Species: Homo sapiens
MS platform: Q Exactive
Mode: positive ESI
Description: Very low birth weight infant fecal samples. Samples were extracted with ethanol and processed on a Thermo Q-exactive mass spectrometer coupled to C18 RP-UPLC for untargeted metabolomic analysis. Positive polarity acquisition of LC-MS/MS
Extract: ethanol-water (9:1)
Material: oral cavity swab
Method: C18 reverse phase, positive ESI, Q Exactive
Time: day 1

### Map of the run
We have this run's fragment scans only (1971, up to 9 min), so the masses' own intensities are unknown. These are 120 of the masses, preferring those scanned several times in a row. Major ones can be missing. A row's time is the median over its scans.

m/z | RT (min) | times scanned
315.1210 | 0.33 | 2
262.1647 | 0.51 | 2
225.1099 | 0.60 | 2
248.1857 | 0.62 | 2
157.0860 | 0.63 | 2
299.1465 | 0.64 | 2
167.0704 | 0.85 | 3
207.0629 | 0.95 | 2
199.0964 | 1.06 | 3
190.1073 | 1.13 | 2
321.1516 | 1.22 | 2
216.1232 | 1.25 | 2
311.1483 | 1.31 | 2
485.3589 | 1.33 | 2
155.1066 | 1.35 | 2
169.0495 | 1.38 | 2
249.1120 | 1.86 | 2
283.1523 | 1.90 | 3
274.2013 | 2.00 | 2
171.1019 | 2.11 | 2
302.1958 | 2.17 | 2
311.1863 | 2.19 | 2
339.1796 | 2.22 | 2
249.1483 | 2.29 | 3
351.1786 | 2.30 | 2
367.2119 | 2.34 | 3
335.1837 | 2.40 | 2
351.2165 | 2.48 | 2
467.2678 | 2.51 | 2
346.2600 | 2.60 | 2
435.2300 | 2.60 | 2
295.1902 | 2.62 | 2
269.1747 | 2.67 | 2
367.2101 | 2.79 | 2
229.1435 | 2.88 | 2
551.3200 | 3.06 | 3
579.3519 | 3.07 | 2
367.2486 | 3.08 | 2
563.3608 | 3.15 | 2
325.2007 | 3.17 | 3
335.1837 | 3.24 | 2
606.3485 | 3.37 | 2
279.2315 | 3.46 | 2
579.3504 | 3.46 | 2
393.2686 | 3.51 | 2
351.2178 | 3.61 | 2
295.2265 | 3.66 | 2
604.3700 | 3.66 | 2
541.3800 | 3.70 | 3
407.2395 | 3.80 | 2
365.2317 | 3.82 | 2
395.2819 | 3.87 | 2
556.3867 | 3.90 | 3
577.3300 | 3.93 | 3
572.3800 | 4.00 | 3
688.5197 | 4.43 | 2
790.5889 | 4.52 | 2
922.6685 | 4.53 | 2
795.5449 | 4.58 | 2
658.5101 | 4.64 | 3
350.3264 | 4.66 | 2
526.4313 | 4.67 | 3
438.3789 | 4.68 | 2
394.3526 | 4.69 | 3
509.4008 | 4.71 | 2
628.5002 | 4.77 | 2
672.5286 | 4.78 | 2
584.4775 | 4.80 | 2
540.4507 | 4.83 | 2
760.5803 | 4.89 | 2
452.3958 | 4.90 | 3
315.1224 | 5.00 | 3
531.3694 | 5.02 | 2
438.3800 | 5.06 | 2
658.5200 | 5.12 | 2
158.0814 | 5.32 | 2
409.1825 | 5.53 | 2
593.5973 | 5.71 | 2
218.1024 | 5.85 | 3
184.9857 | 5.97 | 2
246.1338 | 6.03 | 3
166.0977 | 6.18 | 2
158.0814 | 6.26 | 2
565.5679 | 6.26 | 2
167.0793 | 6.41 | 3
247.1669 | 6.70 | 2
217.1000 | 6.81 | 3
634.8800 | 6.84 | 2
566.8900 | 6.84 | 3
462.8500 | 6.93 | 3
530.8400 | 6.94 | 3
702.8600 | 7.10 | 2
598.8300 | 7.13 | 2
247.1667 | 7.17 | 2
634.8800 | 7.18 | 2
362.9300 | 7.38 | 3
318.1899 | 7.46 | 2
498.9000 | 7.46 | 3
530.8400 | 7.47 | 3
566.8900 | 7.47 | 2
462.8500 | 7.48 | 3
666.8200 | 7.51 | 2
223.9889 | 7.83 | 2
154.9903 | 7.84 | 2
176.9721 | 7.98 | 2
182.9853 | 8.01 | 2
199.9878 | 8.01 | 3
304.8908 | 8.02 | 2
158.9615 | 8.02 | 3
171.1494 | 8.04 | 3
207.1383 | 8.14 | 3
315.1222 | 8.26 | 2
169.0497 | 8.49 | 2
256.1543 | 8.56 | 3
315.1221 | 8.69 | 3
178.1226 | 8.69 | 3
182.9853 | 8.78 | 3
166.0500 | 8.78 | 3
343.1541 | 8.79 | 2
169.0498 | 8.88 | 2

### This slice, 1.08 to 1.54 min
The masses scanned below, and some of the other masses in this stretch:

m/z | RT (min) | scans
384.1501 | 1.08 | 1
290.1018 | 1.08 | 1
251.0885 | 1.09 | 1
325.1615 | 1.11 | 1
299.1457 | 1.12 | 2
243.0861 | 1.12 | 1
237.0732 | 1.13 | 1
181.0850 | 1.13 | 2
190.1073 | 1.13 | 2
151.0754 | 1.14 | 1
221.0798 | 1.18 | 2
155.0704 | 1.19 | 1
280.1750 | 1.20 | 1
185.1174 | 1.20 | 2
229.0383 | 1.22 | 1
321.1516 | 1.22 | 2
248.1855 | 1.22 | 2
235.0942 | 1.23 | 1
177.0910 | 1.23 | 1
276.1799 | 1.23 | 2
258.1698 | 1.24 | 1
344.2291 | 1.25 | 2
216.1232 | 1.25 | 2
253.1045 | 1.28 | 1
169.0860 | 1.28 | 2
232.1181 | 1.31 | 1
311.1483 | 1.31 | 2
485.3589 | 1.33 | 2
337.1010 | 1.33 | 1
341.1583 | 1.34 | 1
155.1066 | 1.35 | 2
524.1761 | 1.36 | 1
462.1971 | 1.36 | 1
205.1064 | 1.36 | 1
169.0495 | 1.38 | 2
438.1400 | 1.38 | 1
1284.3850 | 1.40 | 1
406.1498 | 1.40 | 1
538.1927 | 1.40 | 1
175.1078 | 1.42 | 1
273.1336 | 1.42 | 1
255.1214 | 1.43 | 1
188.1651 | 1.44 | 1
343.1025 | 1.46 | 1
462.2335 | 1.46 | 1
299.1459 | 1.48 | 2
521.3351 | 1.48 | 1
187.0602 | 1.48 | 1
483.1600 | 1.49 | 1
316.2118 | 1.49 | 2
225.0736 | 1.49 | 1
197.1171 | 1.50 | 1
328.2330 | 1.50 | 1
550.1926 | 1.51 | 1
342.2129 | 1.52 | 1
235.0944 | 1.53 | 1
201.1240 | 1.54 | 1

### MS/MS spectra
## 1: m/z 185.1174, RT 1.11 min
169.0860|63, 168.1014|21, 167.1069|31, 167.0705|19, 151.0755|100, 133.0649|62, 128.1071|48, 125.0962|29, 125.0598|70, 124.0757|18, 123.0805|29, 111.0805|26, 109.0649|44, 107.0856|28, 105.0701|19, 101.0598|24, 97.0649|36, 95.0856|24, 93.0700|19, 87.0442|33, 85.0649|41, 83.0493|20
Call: Likely formula C10H16O3 ([M+H]+, ion C10H17O3+). (p = 0.92).
Fragment ions:
  169.0860: C9H13O3+ loss of CH4
  167.1069: C10H15O2+ loss of H2O
  151.0755: C9H11O2+
  133.0649: C9H9O+
  125.0598: C7H9O2+ loss of C3H8O
  111.0805: C7H11O+ loss of C3H6O2
  109.0649: C7H9O+ loss of C3H8O2
  107.0856: C8H11+ loss of C2H6O3
  105.0701: C8H9+
  101.0598: C5H9O2+ loss of C5H8O
  97.0649: C6H9O+ loss of C4H8O2
  95.0856: C7H11+ loss of C3H6O3
  93.0700: C7H9+ loss of C3H8O3
  87.0442: C4H7O2+ loss of C6H10O
  85.0649: C5H9O+
  83.0493: C5H7O+

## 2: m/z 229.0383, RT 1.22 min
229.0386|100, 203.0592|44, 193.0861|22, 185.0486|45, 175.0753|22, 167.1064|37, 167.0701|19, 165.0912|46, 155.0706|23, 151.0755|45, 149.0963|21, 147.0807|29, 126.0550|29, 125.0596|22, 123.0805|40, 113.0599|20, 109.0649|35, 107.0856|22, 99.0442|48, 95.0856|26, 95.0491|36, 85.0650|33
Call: Neutral losses: CO2 to 185.0486.

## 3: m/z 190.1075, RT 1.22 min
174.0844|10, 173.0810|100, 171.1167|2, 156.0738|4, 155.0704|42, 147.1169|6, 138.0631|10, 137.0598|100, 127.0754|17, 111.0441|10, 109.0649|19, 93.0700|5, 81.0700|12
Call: Ion formula C8H16NO4+; adduct and structure open. (p = 1.00).
Fragment ions:
  173.0810: C8H13O4+ loss of NH3
  155.0704: C8H11O3+ loss of H2O + NH3
  137.0598: C8H9O2+ loss of 2 H2O + NH3
  127.0754: C7H11O2+ loss of CH5NO2
  111.0441: C6H7O2+
  109.0649: C7H9O+
  93.0700: C7H9+
  81.0700: C6H9+

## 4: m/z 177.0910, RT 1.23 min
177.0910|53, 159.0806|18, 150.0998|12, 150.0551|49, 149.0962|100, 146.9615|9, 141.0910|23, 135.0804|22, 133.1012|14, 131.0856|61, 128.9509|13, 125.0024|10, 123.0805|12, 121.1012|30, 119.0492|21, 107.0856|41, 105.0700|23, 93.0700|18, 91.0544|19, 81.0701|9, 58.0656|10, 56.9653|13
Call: Ion formula C11H13O2+; adduct and structure open. (p = 1.00).
Fragment ions:
  177.0910: C11H13O2+ precursor
  159.0806: C11H11O+ loss of H2O
  149.0962: C10H13O+ loss of CO
  133.1012: C10H13+ loss of CO2
  131.0856: C10H11+ loss of CH2O2
  119.0492: C8H7O+ loss of C3H6O
  107.0856: C8H11+ loss of C3H2O2
  105.0700: C8H9+ loss of C3H4O2
  93.0700: C7H9+ loss of C4H4O2
  91.0544: C7H7+ loss of C4H6O2
  81.0701: C6H9+ loss of C5H4O2

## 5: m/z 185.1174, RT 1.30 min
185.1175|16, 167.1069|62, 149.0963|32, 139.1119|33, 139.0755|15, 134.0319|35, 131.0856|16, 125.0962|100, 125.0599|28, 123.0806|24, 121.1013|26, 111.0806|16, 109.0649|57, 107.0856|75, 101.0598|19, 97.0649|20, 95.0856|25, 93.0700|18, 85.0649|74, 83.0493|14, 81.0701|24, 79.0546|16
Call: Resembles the [M+H]+ spectrum of 6-[(2Z)-pent-2-en-1-yl]oxan-2-one (CCC=CCC1CCCC(=O)O1, m/z 169.1223); the precursor differs by +O. Ion C10H17O3+, neutral C10H16O3. The link is tentative.
Fragment ions:
  185.1175: C10H17O3+ precursor
  167.1069: C10H15O2+ loss of H2O
  149.0963: C10H13O+ loss of 2 H2O
  139.1119: C9H15O+ loss of CH2O2
  139.0755: C8H11O2+ loss of C2H6O
  125.0599: C7H9O2+ loss of C3H8O
  111.0806: C7H11O+ loss of C3H6O2
  109.0649: C7H9O+ loss of C3H8O2
  107.0856: C8H11+ loss of C2H6O3
  101.0598: C5H9O2+ loss of C5H8O
  97.0649: C6H9O+ loss of C4H8O2
  95.0856: C7H11+ loss of C3H6O3
  93.0700: C7H9+ loss of C3H8O3
  85.0649: C5H9O+
  83.0493: C5H7O+
  81.0701: C6H9+
  79.0546: C6H7+

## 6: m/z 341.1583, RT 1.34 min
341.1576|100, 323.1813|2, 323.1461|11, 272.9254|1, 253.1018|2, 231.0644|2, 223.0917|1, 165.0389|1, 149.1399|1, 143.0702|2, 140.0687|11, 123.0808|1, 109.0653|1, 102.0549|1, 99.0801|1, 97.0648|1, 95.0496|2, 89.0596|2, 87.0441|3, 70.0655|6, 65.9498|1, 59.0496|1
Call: Low-mass fragments fit 149.1399 C5H17N4O+, 109.0653 C7H9O+, 102.0549 C4H8NO2+, 95.0496 C6H7O+, 89.0596 C4H9O2+, 87.0441 C4H7O2+, 70.0655 C4H8N+, 59.0496 C3H7O+.

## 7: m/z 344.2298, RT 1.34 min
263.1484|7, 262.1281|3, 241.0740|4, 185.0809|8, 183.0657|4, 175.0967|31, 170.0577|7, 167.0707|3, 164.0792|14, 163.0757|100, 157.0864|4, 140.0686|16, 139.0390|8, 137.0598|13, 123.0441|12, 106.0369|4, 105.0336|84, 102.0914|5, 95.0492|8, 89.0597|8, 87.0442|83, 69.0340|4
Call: [M+NH4]+ of C14H30O8; best candidate, uncertain: heptaethylene glycol, OCCOCCOCCOCCOCCOCCOCCO. (p = 0.70).
Fragment ions:
  263.1484: C12H23O6+
  185.0809: C9H13O4+
  183.0657: C9H11O4+
  175.0967: C8H15O4+
  163.0757: C10H11O2+
  139.0390: C7H7O3+
  137.0598: C8H9O2+
  123.0441: C7H7O2+
  105.0336: C7H5O+
  95.0492: C6H7O+
  89.0597: C4H9O2+
  87.0442: C4H7O2+
Ranked candidates for C14H30O8 [M+NH4]+:
  heptaethylene glycol, OCCOCCOCCOCCOCCOCCOCCO 70%
  something else 30%

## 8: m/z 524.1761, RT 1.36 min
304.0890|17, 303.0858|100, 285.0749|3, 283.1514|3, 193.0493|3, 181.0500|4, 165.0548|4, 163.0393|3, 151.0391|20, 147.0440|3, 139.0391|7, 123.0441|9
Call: Likely formula C24H26O12 ([M+NH4]+, ion C24H30NO12+). (p = 0.90).
Fragment ions:
  303.0858: C16H15O6+
  181.0500: C9H9O4+
  151.0391: C8H7O3+
  139.0391: C7H7O3+
  123.0441: C7H7O2+

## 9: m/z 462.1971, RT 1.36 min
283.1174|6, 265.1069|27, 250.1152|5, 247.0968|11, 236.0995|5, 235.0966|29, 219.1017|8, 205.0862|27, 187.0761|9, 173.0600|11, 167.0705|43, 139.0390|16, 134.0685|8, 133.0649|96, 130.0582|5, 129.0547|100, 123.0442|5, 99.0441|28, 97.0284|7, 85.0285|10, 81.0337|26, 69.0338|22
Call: Likely formula C20H28O11 ([M+NH4]+, ion C20H32NO11+). (p = 0.81).
Fragment ions:
  283.1174: C14H19O6+
  265.1069: C14H17O5+
  247.0968: C14H15O4+
  235.0966: C13H15O4+
  219.1017: C13H15O3+
  205.0862: C12H13O3+
  187.0761: C12H11O2+
  173.0600: C11H9O2+
  167.0705: C9H11O3+
  139.0390: C7H7O3+
  133.0649: C9H9O+
  129.0547: C6H9O3+
  123.0442: C7H7O2+
  99.0441: C5H7O2+
  97.0284: C5H5O2+
  85.0285: C4H5O2+
  81.0337: C5H5O+
  69.0338: C4H5O+

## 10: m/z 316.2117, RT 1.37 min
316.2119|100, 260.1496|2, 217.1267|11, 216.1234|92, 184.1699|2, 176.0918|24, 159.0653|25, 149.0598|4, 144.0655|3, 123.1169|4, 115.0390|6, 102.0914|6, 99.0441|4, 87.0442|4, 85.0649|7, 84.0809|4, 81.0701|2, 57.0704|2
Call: [M+H]+ of C16H29NO5; best candidate, uncertain: COC(=O)CCC(=O)OCCN1C(C)(C)CC(O)CC1(C)C. (p = 0.65).
Fragment ions:
  316.2119: C16H30NO5+ precursor
  216.1234: C10H18NO4+
  176.0918: C7H14NO4+
  159.0653: C7H11O4+
  123.1169: C9H15+
  115.0390: C5H7O3+
  102.0914: C5H12NO+
  99.0441: C5H7O2+
  87.0442: C4H7O2+
  85.0649: C5H9O+
  84.0809: C5H10N+
Ranked candidates for C16H29NO5 [M+H]+:
  COC(=O)CCC(=O)OCCN1C(C)(C)CC(O)CC1(C)C 65%
  C=C(CC(=O)OC)OOCCN1C(C)(C)CC(O)CC1(C)C 6%
  COC(=O)CCC(=O)OCCN1C(C)(C)CCC(O)C1(C)C 3%
  something else 26%

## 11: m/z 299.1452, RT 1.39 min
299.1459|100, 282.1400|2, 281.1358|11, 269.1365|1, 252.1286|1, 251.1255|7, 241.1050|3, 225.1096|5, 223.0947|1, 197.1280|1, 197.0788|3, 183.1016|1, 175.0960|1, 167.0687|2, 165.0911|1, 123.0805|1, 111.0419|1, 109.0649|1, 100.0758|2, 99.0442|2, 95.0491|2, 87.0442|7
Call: Best ion formula, uncertain: C13H24NaO6+. A better scan would help confirm this. (p = 0.57).
Fragment ions:
  299.1459: C13H24NaO6+ precursor
  281.1358: C13H22NaO5+ loss of H2O
  269.1365: C12H22NaO5+ loss of CH2O
  251.1255: C12H20NaO4+ loss of CH4O2
  241.1050: C10H18NaO5+ loss of C3H6O
  225.1096: C10H18NaO4+ loss of C3H6O2
  223.0947: C10H16NaO4+ loss of C3H8O2
  197.0788: C8H14NaO4+
  183.1016: C10H15O3+
  175.0960: C8H15O4+
  167.0687: C7H12NaO3+
  165.0911: C10H13O2+
  111.0419: C4H8NaO2+
  109.0649: C7H9O+
  99.0442: C5H7O2+
  95.0491: C6H7O+
  87.0442: C4H7O2+

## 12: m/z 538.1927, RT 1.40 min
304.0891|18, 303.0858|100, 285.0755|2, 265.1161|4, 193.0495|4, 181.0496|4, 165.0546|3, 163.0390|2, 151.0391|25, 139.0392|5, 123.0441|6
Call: Candidate ion formulas, none certain: C25H32NO12+, score 0.37.

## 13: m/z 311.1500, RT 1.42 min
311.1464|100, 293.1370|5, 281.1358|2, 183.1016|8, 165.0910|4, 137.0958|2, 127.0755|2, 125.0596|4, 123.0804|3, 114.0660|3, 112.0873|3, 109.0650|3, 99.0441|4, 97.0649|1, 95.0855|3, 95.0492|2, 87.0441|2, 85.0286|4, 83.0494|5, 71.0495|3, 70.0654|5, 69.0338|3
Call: Candidate ion formulas, none certain: C17H19N4O2+, score 0.36. Neutral losses: C6H10O4 to 165.0910. Low-mass fragments fit 114.0660 C4H8N3O+, 95.0855 C7H11+, 87.0441 C4H7O2+, 85.0286 C4H5O2+, 71.0495 C4H7O+, 70.0654 C4H8N+, 69.0338 C4H5O+.

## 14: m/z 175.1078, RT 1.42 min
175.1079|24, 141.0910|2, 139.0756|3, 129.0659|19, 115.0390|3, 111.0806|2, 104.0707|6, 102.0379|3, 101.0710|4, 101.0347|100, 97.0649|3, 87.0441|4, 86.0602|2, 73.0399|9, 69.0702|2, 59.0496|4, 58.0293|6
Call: Likely formula C7H14N2O3 ([M+H]+, ion C7H15N2O3+). (p = 0.86).
Fragment ions:
  175.1079: C7H15N2O3+ precursor
  129.0659: C5H9N2O2+ loss of C2H6O
  104.0707: C4H10NO2+ loss of C3H5NO
  101.0710: C4H9N2O+ loss of C3H6O2
  101.0347: C3H5N2O2+ loss of C4H10O
  73.0399: C2H5N2O+
  58.0293: C2H4NO+
Ranked candidates for C7H14N2O3 [M+H]+:
  4,5-diethoxyimidazolidin-2-one, CCOC1NC(=O)NC1OCC 34%
  something else 66%

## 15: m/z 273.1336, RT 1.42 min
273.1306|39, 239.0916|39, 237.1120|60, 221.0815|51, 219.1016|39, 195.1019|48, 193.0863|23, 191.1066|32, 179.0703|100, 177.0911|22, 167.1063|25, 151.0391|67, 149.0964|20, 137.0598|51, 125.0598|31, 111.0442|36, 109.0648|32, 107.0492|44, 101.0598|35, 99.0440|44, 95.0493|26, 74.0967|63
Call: Likely formula C13H20O6 ([M+H]+, ion C13H21O6+). (p = 0.77).
Fragment ions:
  273.1306: C13H21O6+ precursor
  239.0916: C12H15O5+
  237.1120: C13H17O4+ loss of 2 H2O
  221.0815: C12H13O4+
  219.1016: C13H15O3+ loss of 3 H2O
  195.1019: C11H15O3+ loss of C2H6O3
  193.0863: C11H13O3+
  191.1066: C12H15O2+
  179.0703: C10H11O3+
  177.0911: C11H13O2+
  167.1063: C10H15O2+
  149.0964: C10H13O+
  137.0598: C8H9O2+
  125.0598: C7H9O2+
  111.0442: C6H7O2+
  109.0648: C7H9O+
  107.0492: C7H7O+
  101.0598: C5H9O2+
  99.0440: C5H7O2+
  95.0493: C6H7O+

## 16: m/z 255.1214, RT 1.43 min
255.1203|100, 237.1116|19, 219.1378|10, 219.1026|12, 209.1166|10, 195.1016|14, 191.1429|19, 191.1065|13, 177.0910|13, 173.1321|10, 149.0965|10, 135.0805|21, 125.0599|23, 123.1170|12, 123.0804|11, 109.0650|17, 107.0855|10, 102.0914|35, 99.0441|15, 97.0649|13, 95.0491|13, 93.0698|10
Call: Elutes with scan 15, and the two masses fit one molecule, C13H20O6, as [M+H]+ there and [M+H-H2O]+ here. Without that clue: Neutral losses: H2O to 237.1116, CH2O2 to 209.1166, C2H4O2 to 195.1016, CH2O2 + H2O to 191.1065. Low-mass fragments fit 149.0965 C10H13O+, 123.1170 C9H15+, 107.0855 C8H11+, 93.0698 C7H9+.

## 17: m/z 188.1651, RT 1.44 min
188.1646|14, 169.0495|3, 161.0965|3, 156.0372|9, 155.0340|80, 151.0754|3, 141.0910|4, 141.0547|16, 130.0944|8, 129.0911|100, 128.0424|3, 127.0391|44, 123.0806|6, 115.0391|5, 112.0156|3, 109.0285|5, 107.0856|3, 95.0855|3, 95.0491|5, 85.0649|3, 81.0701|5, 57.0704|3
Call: Likely formula C10H22NO2 ([M]+, ion C10H22NO2+). Much of the strong signal is not assigned to this ion.

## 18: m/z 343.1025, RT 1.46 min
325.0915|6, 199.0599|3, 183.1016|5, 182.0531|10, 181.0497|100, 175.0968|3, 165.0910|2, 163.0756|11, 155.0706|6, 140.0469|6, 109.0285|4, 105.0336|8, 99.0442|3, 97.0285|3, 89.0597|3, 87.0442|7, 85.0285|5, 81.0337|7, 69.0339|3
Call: Tentatively COc1cc(C(=O)OCC2OC(O)C(O)C(O)C2O)cc(OC)c1O or a related isomer (C15H20O10, [M+H-H2O]+). (p = 0.55). Likely class: Tannins.
Fragment ions:
  325.0915: C15H17O8+ loss of H2O
  183.1016: C10H15O3+
  181.0497: C9H9O4+
  163.0756: C10H11O2+
  155.0706: C8H11O3+
  109.0285: C6H5O2+
  105.0336: C7H5O+
  87.0442: C4H7O2+
  85.0285: C4H5O2+
  81.0337: C5H5O+

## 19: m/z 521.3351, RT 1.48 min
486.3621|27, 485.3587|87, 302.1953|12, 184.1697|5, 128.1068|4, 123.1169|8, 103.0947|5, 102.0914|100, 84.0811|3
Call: Neutral losses: HCl to 485.3587. Low-mass fragments fit 123.1169 C9H15+.

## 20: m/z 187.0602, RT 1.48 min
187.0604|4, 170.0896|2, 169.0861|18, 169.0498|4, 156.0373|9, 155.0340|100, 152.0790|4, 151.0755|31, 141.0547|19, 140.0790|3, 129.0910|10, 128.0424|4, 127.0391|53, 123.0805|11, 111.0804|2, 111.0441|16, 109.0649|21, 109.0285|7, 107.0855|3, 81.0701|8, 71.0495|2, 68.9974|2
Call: Likely formula C8H10O5 ([M+H]+, ion C8H11O5+). (p = 0.79).
Fragment ions:
  187.0604: C8H11O5+ precursor
  155.0340: C7H7O4+ loss of CH4O
  141.0547: C7H9O3+ loss of CH2O2
  127.0391: C6H7O3+ loss of C2H4O2
  111.0441: C6H7O2+ loss of C2H4O3
  109.0649: C7H9O+ loss of CH2O4
  109.0285: C6H5O2+ loss of C2H6O3
  81.0701: C6H9+

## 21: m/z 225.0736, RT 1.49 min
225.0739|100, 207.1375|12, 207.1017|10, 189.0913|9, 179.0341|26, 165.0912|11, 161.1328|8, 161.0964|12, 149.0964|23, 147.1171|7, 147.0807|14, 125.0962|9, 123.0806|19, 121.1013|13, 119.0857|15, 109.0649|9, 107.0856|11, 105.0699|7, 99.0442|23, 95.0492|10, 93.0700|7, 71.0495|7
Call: Likely formula C9H14O5 ([M+Na]+, ion C9H14NaO5+). A better scan would help confirm this. (p = 0.71).
Fragment ions:
  225.0739: C9H14NaO5+ precursor
  109.0649: C7H9O+
  107.0856: C8H11+
  105.0699: C8H9+
  99.0442: C5H7O2+
  95.0492: C6H7O+
  93.0700: C7H9+
  71.0495: C4H7O+

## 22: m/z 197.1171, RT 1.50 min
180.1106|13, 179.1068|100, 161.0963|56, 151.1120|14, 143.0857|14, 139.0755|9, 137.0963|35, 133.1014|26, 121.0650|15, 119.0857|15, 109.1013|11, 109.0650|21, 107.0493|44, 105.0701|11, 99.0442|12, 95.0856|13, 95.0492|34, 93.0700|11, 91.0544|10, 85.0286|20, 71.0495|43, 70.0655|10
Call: Neutral losses: H2O to 179.1068, 2 H2O to 161.0963, C2H4O2 to 137.0963, CH2O2 + H2O to 133.1014. Low-mass fragments fit 133.1014 C10H13+, 119.0857 C9H11+, 109.1013 C8H13+, 105.0701 C8H9+, 95.0856 C7H11+, 93.0700 C7H9+, 91.0544 C7H7+, 85.0286 C4H5O2+, 71.0495 C4H7O+.

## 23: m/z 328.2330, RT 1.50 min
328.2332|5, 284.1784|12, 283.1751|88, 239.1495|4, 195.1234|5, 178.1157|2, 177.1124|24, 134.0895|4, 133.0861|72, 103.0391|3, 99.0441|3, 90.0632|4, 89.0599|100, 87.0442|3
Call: [M+NH4]+ of C14H30O7; best candidate, uncertain: CCOCCOCCOCCOCCOCCOCCO. (p = 0.62). Likely class: Organooxygen compounds.
Fragment ions:
  328.2332: C14H34NO7+ precursor
  283.1751: C12H27O7+ loss of C2H7N
  239.1495: C10H23O6+ loss of C4H11NO
  195.1234: C8H19O5+
  177.1124: C8H17O4+
  133.0861: C6H13O3+
  89.0599: C4H9O2+
Ranked candidates for C14H30O7 [M+NH4]+:
  CCOCCOCCOCCOCCOCCOCCO 62%
  something else 38%

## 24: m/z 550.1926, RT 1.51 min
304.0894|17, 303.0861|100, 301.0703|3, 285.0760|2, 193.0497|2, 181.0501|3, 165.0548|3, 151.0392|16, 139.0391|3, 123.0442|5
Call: Candidate ion formulas, none certain: C26H32NO12+, score 0.49.

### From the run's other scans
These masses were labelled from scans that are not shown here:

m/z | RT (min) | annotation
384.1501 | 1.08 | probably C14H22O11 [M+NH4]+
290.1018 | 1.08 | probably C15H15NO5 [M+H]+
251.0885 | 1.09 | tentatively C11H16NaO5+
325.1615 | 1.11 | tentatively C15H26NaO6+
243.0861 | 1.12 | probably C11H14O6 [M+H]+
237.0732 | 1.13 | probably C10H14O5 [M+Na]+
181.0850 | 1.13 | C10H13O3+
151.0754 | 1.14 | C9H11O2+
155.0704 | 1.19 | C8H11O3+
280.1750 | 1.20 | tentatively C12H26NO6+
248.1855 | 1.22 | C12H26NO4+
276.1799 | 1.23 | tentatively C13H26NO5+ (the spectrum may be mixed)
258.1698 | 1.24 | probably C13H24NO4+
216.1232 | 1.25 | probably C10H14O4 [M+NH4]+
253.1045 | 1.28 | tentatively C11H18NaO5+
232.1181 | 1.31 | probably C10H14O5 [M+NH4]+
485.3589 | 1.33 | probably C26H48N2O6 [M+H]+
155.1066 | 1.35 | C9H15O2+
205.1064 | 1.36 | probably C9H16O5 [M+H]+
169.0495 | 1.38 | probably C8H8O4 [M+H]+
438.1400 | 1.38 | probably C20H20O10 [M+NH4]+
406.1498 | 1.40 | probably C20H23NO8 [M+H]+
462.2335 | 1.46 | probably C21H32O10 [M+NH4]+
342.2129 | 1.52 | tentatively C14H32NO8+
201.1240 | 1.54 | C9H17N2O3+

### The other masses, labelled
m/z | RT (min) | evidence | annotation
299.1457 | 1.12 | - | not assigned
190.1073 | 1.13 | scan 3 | C8H16NO4+
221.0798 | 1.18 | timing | probably [M+Na]+ of the molecule that gives 216.1232 (C10H14O4)
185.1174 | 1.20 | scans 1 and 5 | probably C10H16O3 [M+H]+
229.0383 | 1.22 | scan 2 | not assigned
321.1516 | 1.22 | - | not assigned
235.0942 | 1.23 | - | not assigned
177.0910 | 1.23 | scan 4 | C11H13O2+
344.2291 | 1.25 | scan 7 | tentatively heptaethylene glycol, C14H30O8 [M+NH4]+, usually a lab contaminant
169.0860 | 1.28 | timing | probably [M+H-2H2O]+ of the molecule that gives 205.1064 (C9H16O5)
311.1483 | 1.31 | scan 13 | not assigned
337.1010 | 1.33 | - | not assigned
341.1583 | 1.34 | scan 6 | not assigned
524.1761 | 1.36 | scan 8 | probably C24H26O12 [M+NH4]+
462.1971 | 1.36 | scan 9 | probably C20H28O11 [M+NH4]+
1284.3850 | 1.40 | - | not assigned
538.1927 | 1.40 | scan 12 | not assigned
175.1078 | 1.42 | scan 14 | probably C7H14N2O3 [M+H]+
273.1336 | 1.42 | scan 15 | probably C13H20O6 [M+H]+
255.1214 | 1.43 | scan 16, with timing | probably [M+H-H2O]+ of the molecule that gives 273.1336 (C13H20O6)
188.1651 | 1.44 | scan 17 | probably C10H22NO2 [M]+ (the spectrum may be mixed)
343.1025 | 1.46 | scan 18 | tentatively COc1cc(C(=O)OCC2OC(O)C(O)C(O)C2O)cc(OC)c1O or an isomer, C15H20O10 [M+H-H2O]+
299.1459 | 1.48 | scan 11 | tentatively C13H24NaO6+
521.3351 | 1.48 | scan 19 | not assigned
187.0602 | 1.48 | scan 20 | probably C8H10O5 [M+H]+
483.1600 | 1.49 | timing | probably [M+K]+ of the molecule that gives 462.2335 (C21H32O10)
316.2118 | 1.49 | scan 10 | tentatively COC(=O)CCC(=O)OCCN1C(C)(C)CC(O)CC1(C)C, C16H29NO5 [M+H]+, usually a lab contaminant
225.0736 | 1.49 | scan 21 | probably C9H14O5 [M+Na]+
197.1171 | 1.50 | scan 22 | not assigned
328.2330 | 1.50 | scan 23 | tentatively CCOCCOCCOCCOCCOCCOCCO, C14H30O7 [M+NH4]+, usually a lab contaminant
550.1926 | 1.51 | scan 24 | not assigned
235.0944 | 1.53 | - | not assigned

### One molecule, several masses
- At 1.25 min, 2 masses probably come from one molecule, C10H14O4: 216.1232 [M+NH4]+ and 221.0798 [M+Na]+.
- At 1.36 min, 2 masses probably come from one molecule, C9H16O5: 205.1064 [M+H]+ and 169.0860 [M+H-2H2O]+.
- At 1.42 min, 2 masses probably come from one molecule, C13H20O6: 273.1336 [M+H]+ and 255.1214 [M+H-H2O]+.
- At 1.46 min, 2 masses probably come from one molecule, C21H32O10: 462.2335 [M+NH4]+ and 483.1600 [M+K]+.